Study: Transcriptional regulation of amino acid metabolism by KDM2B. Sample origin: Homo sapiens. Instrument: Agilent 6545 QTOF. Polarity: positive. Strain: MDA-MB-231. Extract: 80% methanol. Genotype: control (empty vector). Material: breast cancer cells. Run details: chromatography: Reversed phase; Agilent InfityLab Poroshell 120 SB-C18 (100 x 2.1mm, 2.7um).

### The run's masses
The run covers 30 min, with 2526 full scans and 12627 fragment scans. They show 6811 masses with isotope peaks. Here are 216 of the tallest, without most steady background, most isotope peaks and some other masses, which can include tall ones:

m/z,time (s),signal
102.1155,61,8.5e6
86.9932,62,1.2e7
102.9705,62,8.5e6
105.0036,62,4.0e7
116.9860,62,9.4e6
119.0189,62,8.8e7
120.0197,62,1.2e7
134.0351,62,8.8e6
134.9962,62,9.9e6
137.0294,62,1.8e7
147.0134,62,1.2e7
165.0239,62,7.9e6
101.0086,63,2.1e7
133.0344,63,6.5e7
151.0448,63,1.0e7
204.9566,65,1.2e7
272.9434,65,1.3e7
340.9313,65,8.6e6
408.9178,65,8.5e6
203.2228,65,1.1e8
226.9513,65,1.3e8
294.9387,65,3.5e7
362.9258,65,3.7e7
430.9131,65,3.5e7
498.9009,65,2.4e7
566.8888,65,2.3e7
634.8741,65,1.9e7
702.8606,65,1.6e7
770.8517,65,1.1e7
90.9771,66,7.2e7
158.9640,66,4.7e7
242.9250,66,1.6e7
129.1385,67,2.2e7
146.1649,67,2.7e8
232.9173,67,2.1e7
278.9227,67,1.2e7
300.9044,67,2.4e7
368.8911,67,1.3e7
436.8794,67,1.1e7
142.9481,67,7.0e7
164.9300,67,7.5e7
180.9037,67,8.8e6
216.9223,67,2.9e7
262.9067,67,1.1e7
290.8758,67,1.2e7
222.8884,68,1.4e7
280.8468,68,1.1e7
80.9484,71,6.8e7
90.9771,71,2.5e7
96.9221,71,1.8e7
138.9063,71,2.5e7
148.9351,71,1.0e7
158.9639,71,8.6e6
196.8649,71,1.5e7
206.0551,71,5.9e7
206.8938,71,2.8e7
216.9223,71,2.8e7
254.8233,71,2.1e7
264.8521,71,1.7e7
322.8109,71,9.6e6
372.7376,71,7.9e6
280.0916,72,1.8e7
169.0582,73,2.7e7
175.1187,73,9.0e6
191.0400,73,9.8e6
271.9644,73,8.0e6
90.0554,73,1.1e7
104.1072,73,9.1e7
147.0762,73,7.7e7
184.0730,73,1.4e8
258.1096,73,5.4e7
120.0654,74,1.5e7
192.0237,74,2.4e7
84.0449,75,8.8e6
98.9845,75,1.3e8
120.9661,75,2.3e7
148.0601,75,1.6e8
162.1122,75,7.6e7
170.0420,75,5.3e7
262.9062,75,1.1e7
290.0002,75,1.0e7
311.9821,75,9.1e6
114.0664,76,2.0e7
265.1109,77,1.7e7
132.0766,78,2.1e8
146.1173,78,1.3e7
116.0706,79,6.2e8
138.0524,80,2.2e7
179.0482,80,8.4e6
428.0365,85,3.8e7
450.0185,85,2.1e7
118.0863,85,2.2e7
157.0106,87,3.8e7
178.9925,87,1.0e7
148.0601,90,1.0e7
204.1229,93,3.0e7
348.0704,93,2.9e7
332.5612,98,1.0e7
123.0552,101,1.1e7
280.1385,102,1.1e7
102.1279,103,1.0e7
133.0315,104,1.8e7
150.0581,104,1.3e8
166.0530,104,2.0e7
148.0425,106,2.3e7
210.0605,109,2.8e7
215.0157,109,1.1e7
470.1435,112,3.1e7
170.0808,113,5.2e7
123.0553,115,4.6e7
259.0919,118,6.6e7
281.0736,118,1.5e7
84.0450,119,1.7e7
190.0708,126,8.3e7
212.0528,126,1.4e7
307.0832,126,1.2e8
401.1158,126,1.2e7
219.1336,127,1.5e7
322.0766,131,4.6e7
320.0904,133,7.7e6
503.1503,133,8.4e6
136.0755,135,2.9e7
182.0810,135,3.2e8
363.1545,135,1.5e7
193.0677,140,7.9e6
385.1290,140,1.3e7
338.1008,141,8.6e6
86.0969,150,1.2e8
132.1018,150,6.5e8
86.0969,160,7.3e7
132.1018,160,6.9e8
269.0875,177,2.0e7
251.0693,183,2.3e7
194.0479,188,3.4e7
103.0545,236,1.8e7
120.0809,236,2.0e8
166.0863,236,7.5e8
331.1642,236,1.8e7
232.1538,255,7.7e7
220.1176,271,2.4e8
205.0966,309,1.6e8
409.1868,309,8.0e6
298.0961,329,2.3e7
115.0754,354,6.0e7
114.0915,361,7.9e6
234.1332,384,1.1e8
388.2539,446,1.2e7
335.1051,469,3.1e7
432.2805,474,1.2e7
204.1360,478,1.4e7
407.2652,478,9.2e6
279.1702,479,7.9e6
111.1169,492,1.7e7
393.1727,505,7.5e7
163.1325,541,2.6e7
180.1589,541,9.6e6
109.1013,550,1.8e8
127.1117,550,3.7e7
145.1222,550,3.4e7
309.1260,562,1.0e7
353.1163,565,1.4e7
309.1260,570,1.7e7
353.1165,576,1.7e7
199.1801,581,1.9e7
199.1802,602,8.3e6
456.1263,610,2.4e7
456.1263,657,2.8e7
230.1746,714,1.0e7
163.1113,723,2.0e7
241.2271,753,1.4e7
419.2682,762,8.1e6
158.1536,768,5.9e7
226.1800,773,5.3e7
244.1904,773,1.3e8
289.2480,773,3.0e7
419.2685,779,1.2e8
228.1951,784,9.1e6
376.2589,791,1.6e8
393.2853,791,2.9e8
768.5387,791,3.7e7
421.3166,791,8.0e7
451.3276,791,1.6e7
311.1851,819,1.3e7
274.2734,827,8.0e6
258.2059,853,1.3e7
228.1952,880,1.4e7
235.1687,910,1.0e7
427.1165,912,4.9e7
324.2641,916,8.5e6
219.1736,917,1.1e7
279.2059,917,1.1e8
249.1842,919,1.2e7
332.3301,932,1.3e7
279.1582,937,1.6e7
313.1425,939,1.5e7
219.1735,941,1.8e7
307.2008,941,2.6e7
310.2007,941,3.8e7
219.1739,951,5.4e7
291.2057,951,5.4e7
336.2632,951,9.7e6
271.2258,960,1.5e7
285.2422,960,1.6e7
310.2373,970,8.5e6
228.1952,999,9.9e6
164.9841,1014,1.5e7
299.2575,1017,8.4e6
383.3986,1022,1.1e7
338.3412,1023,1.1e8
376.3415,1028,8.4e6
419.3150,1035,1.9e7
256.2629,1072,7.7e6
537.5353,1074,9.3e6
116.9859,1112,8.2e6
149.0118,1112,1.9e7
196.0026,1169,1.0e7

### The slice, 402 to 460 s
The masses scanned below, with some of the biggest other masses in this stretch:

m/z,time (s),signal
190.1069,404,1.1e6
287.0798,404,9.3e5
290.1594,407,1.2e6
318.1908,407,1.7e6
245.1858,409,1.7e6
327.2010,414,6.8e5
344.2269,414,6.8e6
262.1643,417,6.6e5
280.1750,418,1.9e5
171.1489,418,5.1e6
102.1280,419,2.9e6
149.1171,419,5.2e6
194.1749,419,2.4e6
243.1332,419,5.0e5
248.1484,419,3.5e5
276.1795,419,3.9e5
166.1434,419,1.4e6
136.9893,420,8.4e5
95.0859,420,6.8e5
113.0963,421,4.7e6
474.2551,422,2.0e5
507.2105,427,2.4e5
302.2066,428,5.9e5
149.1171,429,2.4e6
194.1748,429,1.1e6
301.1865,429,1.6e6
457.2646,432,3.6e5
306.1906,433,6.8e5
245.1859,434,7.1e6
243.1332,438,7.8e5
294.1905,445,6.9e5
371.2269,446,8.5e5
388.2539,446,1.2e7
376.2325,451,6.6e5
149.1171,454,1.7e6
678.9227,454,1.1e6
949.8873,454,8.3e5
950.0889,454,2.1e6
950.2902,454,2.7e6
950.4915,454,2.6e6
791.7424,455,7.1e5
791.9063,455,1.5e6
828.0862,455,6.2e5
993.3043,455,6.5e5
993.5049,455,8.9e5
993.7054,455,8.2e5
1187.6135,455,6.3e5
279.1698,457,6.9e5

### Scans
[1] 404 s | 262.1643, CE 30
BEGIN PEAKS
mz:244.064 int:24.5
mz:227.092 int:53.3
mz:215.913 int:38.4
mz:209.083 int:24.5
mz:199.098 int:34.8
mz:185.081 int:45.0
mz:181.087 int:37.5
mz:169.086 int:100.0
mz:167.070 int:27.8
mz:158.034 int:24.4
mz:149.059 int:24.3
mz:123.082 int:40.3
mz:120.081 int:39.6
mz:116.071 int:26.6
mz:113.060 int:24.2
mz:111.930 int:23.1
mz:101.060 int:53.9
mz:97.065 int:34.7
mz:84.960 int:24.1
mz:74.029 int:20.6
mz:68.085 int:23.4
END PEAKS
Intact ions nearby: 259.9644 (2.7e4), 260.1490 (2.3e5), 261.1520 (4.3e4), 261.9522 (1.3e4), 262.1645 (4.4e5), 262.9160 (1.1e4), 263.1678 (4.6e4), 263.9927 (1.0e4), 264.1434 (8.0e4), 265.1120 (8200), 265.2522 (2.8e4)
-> Ion formula probably C12H24NO5+.
Annotated peaks:
- 97.065: C6H9O+
- 101.060: C5H9O2+
- 113.060: C6H9O2+
- 123.082: C8H11O+
- 149.059: C9H9O2+
- 167.070: C9H11O3+
- 169.086: C9H13O3+
- 181.087: C10H13O3+
- 185.081: C9H13O4+

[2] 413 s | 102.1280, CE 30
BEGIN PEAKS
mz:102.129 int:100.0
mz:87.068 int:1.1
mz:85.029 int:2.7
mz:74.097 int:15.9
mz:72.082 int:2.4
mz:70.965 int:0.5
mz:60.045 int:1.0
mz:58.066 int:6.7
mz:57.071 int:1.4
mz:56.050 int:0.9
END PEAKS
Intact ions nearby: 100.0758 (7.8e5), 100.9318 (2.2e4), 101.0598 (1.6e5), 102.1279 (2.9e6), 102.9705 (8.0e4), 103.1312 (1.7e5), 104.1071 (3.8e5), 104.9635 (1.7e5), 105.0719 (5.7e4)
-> [M+H]+ of C6H15N, probably Triethylamine, CCN(CC)CC. Likely class: Organonitrogen compounds.
Annotated peaks:
- 57.071: C4H9+ loss of C2H7N
- 58.066: C3H8N+ loss of C3H8
- 72.082: C4H10N+ loss of C2H6
- 74.097: C4H12N+ loss of C2H4
- 102.129: precursor
Chance of each structure for C6H15N [M+H]+:
- Triethylamine, CCN(CC)CC 0.76
- not listed 0.24

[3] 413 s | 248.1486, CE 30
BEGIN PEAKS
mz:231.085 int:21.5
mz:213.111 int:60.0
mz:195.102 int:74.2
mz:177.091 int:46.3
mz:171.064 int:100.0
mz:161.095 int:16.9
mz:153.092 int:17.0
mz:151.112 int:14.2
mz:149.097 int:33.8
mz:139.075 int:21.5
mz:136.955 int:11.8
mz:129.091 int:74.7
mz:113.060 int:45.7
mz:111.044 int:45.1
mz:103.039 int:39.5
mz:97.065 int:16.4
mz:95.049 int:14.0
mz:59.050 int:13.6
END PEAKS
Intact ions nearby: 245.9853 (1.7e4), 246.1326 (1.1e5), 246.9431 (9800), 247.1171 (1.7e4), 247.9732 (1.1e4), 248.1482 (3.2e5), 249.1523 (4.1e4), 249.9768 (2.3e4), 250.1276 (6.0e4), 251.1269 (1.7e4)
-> Likely formula C11H18O5 ([M+NH4]+, ion C11H22NO5+).
Annotated peaks:
- 59.050: C3H7O+
- 95.049: C6H7O+
- 97.065: C6H9O+
- 103.039: C4H7O3+
- 111.044: C6H7O2+
- 113.060: C6H9O2+
- 129.091: C7H13O2+
- 139.075: C8H11O2+
- 149.097: C10H13O+
- 151.112: C10H15O+
- 153.092: C9H13O2+
- 177.091: C11H13O2+
- 195.102: C11H15O3+ loss of 2 H2O + NH3

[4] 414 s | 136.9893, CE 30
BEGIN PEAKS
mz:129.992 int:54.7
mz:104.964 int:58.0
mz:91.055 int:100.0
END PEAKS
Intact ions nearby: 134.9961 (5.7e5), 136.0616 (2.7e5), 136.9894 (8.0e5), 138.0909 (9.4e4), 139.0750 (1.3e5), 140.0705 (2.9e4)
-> Reads as iron adduct ion (FeC2H9O3+). This scan alone may not settle the call.

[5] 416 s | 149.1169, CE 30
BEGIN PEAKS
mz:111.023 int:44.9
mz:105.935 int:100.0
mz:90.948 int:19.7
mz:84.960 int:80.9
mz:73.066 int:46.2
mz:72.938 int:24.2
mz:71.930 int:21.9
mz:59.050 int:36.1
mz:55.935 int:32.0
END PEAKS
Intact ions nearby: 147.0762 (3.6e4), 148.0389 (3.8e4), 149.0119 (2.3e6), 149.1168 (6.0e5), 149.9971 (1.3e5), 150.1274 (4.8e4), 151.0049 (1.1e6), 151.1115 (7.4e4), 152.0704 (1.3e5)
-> Likely formula C7H16O3 ([M+H]+, ion C7H17O3+). Some main peaks are unassigned, so the spectrum may be mixed. The spectrum may be mixed.

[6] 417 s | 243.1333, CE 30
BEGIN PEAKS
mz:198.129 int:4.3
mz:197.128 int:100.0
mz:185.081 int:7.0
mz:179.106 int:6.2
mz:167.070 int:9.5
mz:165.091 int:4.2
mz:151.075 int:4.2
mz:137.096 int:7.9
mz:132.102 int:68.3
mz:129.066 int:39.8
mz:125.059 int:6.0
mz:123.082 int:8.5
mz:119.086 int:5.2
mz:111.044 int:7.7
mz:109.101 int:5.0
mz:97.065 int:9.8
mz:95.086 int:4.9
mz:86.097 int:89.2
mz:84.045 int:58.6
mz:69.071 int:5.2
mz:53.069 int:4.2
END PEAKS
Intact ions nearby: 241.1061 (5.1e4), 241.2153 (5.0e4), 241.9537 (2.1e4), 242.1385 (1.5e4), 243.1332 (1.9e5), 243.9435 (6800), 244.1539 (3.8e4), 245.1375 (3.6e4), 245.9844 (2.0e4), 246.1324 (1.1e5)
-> Likely formula C11H18N2O4 ([M+H]+, ion C11H19N2O4+). Likely class: Carboxylic acids and derivatives.
Annotated peaks:
- 69.071: C5H9+
- 84.045: C4H6NO+
- 86.097: C5H12N+
- 95.086: C7H11+
- 97.065: C6H9O+
- 109.101: C8H13+
- 111.044: C6H7O2+
- 119.086: C9H11+
- 123.082: C8H11O+
- 125.059: C7H9O2+
- 129.066: C5H9N2O2+
- 132.102: C6H14NO2+
- 137.096: C9H13O+
- 151.075: C9H11O2+ loss of C2H8N2O2
- 165.091: C10H13O2+ loss of CH6N2O2
- 167.070: C9H11O3+ loss of C2H8N2O
- 185.081: C9H13O4+ loss of C2H6N2
Chance of each structure for C11H18N2O4 [M+H]+:
- 3-(5-butan-2-yl-3,6-dioxopiperazin-2-yl)propanoic acid, CCC(C)C1NC(=O)C(CCC(=O)O)NC1=O 0.04
- PyroglutamylIsoleucine, CCC(C)C(NC(=O)C1CCC(=O)N1)C(=O)O 0.04
- Pyroglutamylleucine, CC(C)CC(NC(=O)C1CCC(=O)N1)C(=O)O 0.04
- not listed 0.88

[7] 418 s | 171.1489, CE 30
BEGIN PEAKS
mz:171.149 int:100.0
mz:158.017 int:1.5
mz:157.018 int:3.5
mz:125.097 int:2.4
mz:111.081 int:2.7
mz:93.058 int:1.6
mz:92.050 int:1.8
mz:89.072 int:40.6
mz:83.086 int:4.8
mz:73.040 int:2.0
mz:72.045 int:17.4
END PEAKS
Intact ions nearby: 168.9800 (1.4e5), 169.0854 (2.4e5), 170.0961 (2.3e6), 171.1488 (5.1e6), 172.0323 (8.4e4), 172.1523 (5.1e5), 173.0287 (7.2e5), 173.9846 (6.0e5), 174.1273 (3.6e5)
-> [M+H]+ of C9H18N2O; best candidate, uncertain: 3-Cyclohexyl-1,1-dimethylurea, CN(C)C(=O)NC1CCCCC1.
Annotated peaks:
- 72.045: C3H6NO+ loss of C6H13N
- 73.040: C2H5N2O+ loss of C7H14
- 83.086: C6H11+ loss of C3H8N2O
- 89.072: C3H9N2O+ loss of C6H10
- 92.050: C6H6N+
- 111.081: C7H11O+ loss of C2H8N2
- 125.097: C8H13O+ loss of CH6N2
- 171.149: precursor
Chance of each structure for C9H18N2O [M+H]+:
- 3-Cyclohexyl-1,1-dimethylurea, CN(C)C(=O)NC1CCCCC1 0.65
- not listed 0.35

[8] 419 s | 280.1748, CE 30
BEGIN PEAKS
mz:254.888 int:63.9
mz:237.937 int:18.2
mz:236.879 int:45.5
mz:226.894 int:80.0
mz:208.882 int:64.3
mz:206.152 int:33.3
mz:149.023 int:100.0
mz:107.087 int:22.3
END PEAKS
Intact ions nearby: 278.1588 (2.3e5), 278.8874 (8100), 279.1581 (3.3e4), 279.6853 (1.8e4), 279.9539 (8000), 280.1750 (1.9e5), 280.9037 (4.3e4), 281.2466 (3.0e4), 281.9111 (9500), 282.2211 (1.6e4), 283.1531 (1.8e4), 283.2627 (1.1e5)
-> Ion formula probably C12H26NO6+. This ion alone may not settle the call. Some main peaks are unassigned, so the spectrum may be mixed.

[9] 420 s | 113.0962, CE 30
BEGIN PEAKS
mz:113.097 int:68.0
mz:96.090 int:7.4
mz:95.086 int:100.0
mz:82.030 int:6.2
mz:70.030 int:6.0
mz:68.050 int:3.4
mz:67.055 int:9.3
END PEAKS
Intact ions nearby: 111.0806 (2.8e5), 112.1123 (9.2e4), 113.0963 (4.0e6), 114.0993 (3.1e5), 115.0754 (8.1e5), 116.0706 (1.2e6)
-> [M+H]+ of C7H12O; best candidate, uncertain: 2-methylcyclohexanone, CC1CCCCC1=O. Likely class: Organooxygen compounds.
Annotated peaks:
- 67.055: C5H7+ loss of C2H6O
- 95.086: C7H11+ loss of H2O
- 113.097: precursor
Chance of each structure for C7H12O [M+H]+:
- 2-methylcyclohexanone, CC1CCCCC1=O 0.66
- not listed 0.34

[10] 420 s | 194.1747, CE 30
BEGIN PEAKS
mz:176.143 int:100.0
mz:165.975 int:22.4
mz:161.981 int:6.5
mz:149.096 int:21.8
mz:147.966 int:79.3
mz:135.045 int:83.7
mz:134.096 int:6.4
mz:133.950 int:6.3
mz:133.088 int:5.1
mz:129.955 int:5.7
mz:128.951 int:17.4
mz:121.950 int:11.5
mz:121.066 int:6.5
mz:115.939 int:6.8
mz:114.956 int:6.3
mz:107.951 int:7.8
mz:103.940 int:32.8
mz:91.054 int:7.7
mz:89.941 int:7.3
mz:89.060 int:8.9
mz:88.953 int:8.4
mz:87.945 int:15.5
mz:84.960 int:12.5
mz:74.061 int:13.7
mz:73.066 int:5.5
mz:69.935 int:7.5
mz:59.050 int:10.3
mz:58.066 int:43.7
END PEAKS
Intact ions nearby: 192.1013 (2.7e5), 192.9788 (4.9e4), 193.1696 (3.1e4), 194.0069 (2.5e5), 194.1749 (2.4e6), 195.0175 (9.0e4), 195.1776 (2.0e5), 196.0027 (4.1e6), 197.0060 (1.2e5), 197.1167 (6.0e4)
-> Ion formula probably C9H24NO3+. This spectrum alone may not be enough to confirm it.

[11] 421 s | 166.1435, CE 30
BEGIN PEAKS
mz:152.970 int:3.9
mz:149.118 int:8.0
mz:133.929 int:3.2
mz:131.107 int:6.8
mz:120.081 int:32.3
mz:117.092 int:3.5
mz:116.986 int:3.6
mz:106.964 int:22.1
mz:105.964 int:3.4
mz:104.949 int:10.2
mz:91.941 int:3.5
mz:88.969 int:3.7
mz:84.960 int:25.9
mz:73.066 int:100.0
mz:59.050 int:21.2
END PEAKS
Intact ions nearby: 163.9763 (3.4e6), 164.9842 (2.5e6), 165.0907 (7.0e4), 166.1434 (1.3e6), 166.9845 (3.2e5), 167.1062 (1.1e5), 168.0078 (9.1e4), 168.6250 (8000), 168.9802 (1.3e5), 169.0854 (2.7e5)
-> Elutes with scan 5, and together they fit one molecule, C7H16O3, as [M+H]+ there and [M+NH4]+ here. So this ion is probably C7H20NO3+.
Annotated peaks:
- 59.050: C3H7O+
- 73.066: C4H9O+
- 131.107: C7H15O2+ loss of H2O + NH3
- 149.118: C7H17O3+ loss of NH3

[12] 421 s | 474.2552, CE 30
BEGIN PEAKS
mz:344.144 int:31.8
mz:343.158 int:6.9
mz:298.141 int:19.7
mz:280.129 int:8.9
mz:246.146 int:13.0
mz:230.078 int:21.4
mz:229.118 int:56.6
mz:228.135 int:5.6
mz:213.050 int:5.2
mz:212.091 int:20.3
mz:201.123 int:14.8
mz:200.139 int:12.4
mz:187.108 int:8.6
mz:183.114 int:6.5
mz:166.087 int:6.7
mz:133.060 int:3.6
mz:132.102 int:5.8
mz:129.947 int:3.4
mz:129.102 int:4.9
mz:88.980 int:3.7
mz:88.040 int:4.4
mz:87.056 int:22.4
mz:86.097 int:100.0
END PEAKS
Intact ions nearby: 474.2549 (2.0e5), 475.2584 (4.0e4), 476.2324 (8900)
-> The ion is C20H36N5O8+.
Annotated peaks:
- 86.097: C5H12N+
- 87.056: C3H7N2O+
- 88.040: C3H6NO2+
- 129.102: C6H13N2O+
- 132.102: C6H14NO2+
- 166.087: C9H12NO2+
- 183.114: C9H15N2O2+
- 187.108: C8H15N2O3+
- 212.091: C8H12N4O3+•
- 228.135: C10H18N3O3+
- 229.118: C8H15N5O3+•
- 230.078: C8H12N3O5+
- 246.146: C10H20N3O4+
- 298.141: C13H20N3O5+

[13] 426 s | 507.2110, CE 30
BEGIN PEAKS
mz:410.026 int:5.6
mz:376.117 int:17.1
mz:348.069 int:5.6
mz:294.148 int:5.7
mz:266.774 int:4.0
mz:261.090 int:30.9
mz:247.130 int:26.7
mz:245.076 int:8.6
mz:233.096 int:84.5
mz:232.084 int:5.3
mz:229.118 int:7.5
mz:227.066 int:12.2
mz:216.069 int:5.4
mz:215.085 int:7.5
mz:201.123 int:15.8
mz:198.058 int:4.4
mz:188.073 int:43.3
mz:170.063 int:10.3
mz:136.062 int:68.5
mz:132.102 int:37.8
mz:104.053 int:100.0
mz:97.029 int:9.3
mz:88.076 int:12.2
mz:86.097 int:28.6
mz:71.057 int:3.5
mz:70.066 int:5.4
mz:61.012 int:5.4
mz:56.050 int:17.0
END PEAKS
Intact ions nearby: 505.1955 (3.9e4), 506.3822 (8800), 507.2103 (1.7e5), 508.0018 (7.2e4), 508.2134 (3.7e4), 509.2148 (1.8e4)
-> Likely formula C20H34N4O9S ([M+H]+, ion C20H35N4O9S+). Likely class: Polypeptides.
Annotated peaks:
- 56.050: C3H6N+
- 61.012: C2H5S+
- 70.066: C4H8N+
- 86.097: C5H12N+
- 88.076: C4H10NO+
- 97.029: C5H5O2+
- 104.053: C4H10NS+
- 132.102: C6H14NO2+
- 170.063: C6H10N4S+•
- 216.069: C9H14NO3S+
- 227.066: C9H11N2O5+
- 229.118: C10H17N2O4+
- 247.130: C10H19N2O5+
- 376.117: C14H22N3O7S+
Chance of each structure for C20H34N4O9S [M+H]+:
- CSCCC(N)C(=O)NC(CCC(=O)O)C(=O)NC(CC(=O)O)C(=O)NC(CC(C)C)C(=O)O (in silico) 0.07
- CCC(C)C(NC(=O)C(CC(=O)O)NC(=O)C(CCC(=O)O)NC(=O)C(N)CCSC)C(=O)O (in silico) 0.05
- not listed 0.88

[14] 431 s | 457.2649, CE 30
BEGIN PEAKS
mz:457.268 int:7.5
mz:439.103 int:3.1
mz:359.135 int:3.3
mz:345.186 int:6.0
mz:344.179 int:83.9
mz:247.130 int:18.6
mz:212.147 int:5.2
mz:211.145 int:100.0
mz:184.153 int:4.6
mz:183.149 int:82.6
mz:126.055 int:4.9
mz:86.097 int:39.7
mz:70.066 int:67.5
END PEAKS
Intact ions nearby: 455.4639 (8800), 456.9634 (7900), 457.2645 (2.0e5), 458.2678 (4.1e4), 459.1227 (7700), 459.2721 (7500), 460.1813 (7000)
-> Likely formula C21H36N4O7 ([M+H]+, ion C21H37N4O7+).
Annotated peaks:
- 70.066: C4H8N+
- 86.097: C5H12N+
- 126.055: C6H8NO2+
- 183.149: C10H19N2O+
- 211.145: C11H19N2O2+
- 247.130: C10H19N2O5+
- 457.268: precursor

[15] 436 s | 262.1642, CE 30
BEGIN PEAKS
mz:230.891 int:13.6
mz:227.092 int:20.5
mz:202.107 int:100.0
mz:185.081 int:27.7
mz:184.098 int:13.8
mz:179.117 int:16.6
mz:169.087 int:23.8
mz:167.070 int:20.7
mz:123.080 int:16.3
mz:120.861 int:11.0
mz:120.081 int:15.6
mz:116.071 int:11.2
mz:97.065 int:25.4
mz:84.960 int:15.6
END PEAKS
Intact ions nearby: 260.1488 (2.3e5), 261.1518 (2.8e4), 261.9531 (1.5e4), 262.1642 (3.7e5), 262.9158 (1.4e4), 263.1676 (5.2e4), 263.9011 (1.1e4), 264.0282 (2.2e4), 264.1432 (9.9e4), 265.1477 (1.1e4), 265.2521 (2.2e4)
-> The ion is C12H24NO5+. This scan alone may not settle the call.
Annotated peaks:
- 97.065: C6H9O+
- 123.080: C8H11O+
- 167.070: C9H11O3+
- 169.087: C9H13O3+
- 184.098: C9H14NO3+
- 185.081: C9H13O4+
- 202.107: C9H16NO4+ loss of C3H8O

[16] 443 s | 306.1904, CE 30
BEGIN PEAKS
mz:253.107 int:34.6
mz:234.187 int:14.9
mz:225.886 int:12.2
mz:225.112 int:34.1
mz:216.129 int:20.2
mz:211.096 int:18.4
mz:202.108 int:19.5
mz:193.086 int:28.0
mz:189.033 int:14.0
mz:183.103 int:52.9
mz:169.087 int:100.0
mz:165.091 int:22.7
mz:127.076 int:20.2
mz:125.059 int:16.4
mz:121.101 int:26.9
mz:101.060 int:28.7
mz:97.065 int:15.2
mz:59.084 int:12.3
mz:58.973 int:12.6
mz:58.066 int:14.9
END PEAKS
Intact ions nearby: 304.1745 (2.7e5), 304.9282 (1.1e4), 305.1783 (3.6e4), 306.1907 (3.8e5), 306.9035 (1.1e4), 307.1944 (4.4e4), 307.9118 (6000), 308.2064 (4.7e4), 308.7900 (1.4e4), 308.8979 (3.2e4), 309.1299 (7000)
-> Ion formula probably C14H28NO6+. This ion alone may not settle the call. Some main peaks are unassigned, so the spectrum may be mixed.

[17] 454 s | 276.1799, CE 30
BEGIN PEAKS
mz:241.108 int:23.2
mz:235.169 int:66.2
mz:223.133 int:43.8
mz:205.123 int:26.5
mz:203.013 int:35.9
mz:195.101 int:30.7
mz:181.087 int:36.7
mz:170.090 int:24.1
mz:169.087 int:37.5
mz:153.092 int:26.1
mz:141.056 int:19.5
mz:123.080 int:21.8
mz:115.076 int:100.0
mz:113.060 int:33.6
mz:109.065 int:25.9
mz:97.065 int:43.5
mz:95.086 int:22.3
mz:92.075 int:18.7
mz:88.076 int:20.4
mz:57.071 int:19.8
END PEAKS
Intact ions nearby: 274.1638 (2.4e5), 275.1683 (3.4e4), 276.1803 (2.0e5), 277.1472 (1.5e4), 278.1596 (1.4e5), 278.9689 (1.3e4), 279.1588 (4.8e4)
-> The ion is C13H26NO5+.
Annotated peaks:
- 95.086: C7H11+
- 97.065: C6H9O+
- 109.065: C7H9O+
- 113.060: C6H9O2+
- 115.076: C6H11O2+
- 123.080: C8H11O+
- 181.087: C10H13O3+
- 195.101: C11H15O3+
- 205.123: C13H17O2+
- 223.133: C13H19O3+ loss of 2 H2O + NH3

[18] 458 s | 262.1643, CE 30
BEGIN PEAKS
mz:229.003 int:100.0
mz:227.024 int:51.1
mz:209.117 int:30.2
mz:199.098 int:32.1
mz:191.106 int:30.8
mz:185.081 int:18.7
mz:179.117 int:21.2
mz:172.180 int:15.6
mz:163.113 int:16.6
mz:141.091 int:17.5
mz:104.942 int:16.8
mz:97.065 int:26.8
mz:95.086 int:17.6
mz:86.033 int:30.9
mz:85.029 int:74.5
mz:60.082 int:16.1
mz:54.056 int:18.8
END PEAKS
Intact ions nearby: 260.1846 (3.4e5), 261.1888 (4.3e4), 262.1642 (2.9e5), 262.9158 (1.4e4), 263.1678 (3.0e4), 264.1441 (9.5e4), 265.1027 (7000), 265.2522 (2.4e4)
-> Level 3: CAR 5:0;O | C12H23NO5 | [M+H]+.
Annotated peaks:
- 60.082: C3H10N+
- 85.029: C4H5O2+
- 95.086: C7H11+
- 97.065: C6H9O+
- 141.091: C8H13O2+
- 163.113: C11H15O+
- 185.081: C9H13O4+
- 209.117: C12H17O3+ loss of 2 H2O + NH3

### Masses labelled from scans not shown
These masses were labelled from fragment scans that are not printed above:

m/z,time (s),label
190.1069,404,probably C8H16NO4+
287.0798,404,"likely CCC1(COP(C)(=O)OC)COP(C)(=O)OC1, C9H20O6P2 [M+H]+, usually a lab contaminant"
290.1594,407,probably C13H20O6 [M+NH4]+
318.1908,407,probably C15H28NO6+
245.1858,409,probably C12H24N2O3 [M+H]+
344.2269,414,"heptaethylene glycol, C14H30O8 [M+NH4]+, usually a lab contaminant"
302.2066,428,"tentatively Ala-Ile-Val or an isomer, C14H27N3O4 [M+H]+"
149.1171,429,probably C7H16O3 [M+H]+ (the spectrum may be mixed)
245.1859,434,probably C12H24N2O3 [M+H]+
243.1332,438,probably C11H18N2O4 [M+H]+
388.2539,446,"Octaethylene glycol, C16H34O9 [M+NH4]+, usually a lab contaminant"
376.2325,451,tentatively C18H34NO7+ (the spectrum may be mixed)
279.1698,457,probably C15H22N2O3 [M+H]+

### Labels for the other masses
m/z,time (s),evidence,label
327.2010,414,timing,"probably [M+H]+ of the molecule that gives 344.2269 (heptaethylene glycol), usually a lab contaminant"
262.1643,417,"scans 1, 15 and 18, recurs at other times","CAR 5:0;O, C12H23NO5 [M+H]+ (perhaps background, or a peak's tail)"
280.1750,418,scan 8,tentatively C12H26NO6+ (the spectrum may be mixed)
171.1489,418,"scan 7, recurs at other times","tentatively 3-Cyclohexyl-1,1-dimethylurea, C9H18N2O [M+H]+ (perhaps background, or a peak's tail)"
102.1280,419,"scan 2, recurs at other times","likely Triethylamine, C6H15N [M+H]+, usually a lab contaminant (perhaps background, or a peak's tail)"
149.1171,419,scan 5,probably C7H16O3 [M+H]+ (the spectrum may be mixed)
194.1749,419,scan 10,tentatively C9H24NO3+
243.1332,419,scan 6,probably C11H18N2O4 [M+H]+
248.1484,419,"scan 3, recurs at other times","probably C11H18O5 [M+NH4]+ (perhaps background, or a peak's tail)"
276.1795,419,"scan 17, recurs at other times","C13H26NO5+ (perhaps background, or a peak's tail)"
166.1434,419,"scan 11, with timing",probably [M+NH4]+ of the molecule that gives 149.1171 (C7H16O3)
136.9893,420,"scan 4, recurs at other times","probably an iron adduct ion (perhaps background, or a peak's tail)"
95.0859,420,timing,probably [M+H-H2O]+ of the molecule that gives 113.0963 (tentatively 2-methylcyclohexanone)
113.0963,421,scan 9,"tentatively 2-methylcyclohexanone, C7H12O [M+H]+"
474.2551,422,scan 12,C20H36N5O8+
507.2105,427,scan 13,probably C20H34N4O9S [M+H]+
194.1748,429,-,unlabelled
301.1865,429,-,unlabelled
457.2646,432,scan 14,probably C21H36N4O7 [M+H]+
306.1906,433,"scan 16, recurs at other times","tentatively C14H28NO6+ (the spectrum may be mixed) (perhaps background, or a peak's tail)"
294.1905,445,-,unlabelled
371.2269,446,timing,"probably [M+H]+ of the molecule that gives 388.2539 (Octaethylene glycol), usually a lab contaminant"
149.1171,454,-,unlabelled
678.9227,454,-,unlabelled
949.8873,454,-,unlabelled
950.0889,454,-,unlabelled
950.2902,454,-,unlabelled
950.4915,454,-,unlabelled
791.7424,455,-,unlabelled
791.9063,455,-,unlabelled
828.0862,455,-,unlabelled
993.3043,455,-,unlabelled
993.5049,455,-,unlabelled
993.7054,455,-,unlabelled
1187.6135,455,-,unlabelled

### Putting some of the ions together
- At 414 s, 2 masses probably come from one molecule, heptaethylene glycol (C14H30O8), usually a lab contaminant: 344.2269 [M+NH4]+ and 327.2010 [M+H]+.
- At 419 s, 2 masses probably come from one molecule, C7H16O3: 149.1171 [M+H]+ and 166.1434 [M+NH4]+.
- At 421 s, 2 masses probably come from one molecule, tentatively 2-methylcyclohexanone (C7H12O): 113.0963 [M+H]+ and 95.0859 [M+H-H2O]+.
- At 446 s, 2 masses probably come from one molecule, Octaethylene glycol (C16H34O9), usually a lab contaminant: 388.2539 [M+NH4]+ and 371.2269 [M+H]+.